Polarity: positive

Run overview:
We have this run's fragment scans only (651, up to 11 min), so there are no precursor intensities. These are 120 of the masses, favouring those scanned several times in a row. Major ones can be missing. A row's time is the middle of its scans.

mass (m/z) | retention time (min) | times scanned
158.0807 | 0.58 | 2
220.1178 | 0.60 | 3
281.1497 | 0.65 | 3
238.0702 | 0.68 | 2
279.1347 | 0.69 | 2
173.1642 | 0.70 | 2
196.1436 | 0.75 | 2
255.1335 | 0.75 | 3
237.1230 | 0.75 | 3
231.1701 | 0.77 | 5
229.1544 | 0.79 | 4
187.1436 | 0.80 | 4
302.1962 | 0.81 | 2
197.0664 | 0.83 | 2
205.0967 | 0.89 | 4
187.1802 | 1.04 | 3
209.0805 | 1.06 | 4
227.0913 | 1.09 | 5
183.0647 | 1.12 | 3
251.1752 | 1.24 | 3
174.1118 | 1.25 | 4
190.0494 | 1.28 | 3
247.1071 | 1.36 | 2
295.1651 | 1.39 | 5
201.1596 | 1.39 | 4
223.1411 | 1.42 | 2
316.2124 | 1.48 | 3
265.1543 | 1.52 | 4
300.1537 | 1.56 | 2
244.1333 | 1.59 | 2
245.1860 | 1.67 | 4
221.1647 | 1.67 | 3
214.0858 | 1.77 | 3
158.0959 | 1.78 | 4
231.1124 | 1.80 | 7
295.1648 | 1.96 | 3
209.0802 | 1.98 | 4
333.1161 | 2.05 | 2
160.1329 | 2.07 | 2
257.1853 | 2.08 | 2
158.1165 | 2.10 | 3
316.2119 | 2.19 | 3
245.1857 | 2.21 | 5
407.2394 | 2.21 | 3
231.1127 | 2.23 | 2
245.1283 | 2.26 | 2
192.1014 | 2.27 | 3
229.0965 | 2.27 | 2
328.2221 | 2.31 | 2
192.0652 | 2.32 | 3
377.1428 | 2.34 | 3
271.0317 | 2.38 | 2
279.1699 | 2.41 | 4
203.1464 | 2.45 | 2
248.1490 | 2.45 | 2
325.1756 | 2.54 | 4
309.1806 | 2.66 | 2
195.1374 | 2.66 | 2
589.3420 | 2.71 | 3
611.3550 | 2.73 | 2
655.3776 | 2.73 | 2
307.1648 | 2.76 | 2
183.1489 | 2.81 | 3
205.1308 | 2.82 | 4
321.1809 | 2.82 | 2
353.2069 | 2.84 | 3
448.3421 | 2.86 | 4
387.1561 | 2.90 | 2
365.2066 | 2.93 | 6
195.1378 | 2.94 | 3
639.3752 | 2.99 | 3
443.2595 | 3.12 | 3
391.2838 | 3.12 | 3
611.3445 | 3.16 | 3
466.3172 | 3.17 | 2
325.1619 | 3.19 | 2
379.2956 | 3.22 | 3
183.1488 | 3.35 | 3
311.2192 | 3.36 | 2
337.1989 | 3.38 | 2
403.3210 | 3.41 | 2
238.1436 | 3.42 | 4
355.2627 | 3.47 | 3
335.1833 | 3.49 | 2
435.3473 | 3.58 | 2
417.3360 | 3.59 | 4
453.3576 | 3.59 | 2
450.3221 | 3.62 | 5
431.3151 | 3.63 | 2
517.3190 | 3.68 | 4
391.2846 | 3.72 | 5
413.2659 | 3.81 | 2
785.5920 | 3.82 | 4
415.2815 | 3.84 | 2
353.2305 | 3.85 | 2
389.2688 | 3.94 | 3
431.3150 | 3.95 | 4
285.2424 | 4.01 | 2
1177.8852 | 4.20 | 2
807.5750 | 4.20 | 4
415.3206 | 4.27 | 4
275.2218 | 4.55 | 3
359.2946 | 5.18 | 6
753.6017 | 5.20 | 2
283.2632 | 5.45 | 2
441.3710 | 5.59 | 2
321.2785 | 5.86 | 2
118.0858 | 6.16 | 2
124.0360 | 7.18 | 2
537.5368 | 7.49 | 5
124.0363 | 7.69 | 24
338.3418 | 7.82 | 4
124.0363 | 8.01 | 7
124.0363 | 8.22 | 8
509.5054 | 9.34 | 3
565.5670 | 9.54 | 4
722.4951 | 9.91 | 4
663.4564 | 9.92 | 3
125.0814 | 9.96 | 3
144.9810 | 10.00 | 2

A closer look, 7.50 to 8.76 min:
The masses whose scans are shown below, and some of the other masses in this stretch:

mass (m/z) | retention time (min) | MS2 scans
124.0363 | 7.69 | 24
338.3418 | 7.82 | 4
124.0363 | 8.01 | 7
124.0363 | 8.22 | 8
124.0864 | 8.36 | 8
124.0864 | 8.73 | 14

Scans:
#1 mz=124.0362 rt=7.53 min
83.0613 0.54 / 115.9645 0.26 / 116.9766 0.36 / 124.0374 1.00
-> Best ion formula, uncertain: C4H7NNaO2+. This scan alone may not settle the call.

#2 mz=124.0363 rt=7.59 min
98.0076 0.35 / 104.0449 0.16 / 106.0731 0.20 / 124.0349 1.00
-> Best ion formula, uncertain: C4H7NNaO2+. This scan alone may not settle the call.

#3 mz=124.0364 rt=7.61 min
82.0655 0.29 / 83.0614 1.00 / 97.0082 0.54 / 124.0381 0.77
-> Best ion formula, uncertain: C4H7NNaO2+. This scan alone may not settle the call.

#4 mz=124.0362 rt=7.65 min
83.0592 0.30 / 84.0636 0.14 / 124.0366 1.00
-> Best ion formula, uncertain: C4H7NNaO2+. This scan alone may not settle the call.

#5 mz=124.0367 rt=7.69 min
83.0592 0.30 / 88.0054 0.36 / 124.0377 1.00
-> Best ion formula, uncertain: C4H7NNaO2+. This scan alone may not settle the call.

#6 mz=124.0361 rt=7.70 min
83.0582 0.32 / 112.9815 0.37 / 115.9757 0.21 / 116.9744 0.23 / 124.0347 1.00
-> Best ion formula, uncertain: C4H7NNaO2+. This scan alone may not settle the call.

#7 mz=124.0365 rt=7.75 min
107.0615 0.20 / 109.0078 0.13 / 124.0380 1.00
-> Best ion formula, uncertain: C4H7NNaO2+. This scan alone may not settle the call.

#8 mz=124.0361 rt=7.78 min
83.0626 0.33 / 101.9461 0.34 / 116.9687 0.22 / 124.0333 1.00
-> Best ion formula, uncertain: C4H7NNaO2+. This scan alone may not settle the call.

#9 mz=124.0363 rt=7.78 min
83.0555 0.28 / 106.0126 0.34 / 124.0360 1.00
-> Best ion formula, uncertain: C4H7NNaO2+. This scan alone may not settle the call.

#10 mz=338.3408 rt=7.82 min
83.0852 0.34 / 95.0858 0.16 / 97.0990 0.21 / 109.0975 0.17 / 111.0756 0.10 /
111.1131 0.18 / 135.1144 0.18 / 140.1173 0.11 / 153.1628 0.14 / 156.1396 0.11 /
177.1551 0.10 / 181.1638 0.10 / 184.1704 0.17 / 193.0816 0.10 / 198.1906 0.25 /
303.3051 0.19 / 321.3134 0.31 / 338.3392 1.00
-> Probably FA 22:1 amide, C22H43NO, as [M+H]+.

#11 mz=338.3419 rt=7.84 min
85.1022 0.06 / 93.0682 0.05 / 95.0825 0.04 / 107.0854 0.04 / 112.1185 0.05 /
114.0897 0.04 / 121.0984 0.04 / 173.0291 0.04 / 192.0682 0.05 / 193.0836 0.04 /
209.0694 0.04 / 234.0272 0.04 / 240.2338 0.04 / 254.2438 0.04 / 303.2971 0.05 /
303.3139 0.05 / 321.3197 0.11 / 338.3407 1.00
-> Best ion formula, uncertain: C22H44NO+. This scan alone may not settle the call.

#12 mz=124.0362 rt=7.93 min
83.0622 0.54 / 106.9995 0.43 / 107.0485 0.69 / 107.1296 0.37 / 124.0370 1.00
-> Best ion formula, uncertain: C4H7NNaO2+. This scan alone may not settle the call.

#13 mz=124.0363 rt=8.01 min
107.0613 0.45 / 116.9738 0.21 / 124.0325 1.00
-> Best ion formula, uncertain: C4H7NNaO2+. This scan alone may not settle the call.

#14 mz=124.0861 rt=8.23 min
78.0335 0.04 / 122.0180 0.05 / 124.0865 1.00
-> Composition C6H10N3+; not identified further. This scan alone may not settle the call.

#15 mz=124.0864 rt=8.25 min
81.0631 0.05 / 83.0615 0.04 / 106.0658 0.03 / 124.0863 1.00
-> Composition C6H10N3+; not identified further. This scan alone may not settle the call.

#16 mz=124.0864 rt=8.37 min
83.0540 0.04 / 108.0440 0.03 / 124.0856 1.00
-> Best ion formula, uncertain: C6H10N3+. This scan alone may not settle the call.

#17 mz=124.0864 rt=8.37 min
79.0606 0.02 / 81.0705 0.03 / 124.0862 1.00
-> Composition C6H10N3+; not identified further. This scan alone may not settle the call.

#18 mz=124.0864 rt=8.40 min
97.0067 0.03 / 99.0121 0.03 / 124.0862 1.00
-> Best ion formula, uncertain: C6H10N3+. This scan alone may not settle the call.

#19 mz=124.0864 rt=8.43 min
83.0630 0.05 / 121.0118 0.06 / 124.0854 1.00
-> Best ion formula, uncertain: C6H10N3+. This scan alone may not settle the call.

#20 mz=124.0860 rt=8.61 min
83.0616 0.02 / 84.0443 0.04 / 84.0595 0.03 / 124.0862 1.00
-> Composition C6H10N3+; not identified further. This scan alone may not settle the call.

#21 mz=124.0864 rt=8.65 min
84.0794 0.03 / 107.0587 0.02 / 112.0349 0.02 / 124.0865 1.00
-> Ion C6H10N3+, likely [M+H]+ of C6H9N3; structure open.

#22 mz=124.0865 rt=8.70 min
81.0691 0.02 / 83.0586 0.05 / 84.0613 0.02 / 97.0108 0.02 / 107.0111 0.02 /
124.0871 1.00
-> Composition C6H10N3+; not identified further. This scan alone may not settle the call.

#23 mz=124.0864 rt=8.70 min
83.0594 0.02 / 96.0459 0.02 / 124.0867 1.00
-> Composition C6H10N3+; not identified further. This scan alone may not settle the call.

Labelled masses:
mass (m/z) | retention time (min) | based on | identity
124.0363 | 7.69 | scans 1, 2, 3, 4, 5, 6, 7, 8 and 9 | tentatively C4H7NNaO2+
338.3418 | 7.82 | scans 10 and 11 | likely FA 22:1 amide, C22H43NO [M+H]+, usually a lab contaminant
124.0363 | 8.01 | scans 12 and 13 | tentatively C4H7NNaO2+
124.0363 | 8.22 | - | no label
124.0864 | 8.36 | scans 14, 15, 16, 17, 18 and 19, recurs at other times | probably C6H10N3+ (perhaps background, or a peak's tail)
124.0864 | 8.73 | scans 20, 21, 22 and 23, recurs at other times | probably C6H9N3 [M+H]+ (perhaps background, or a peak's tail)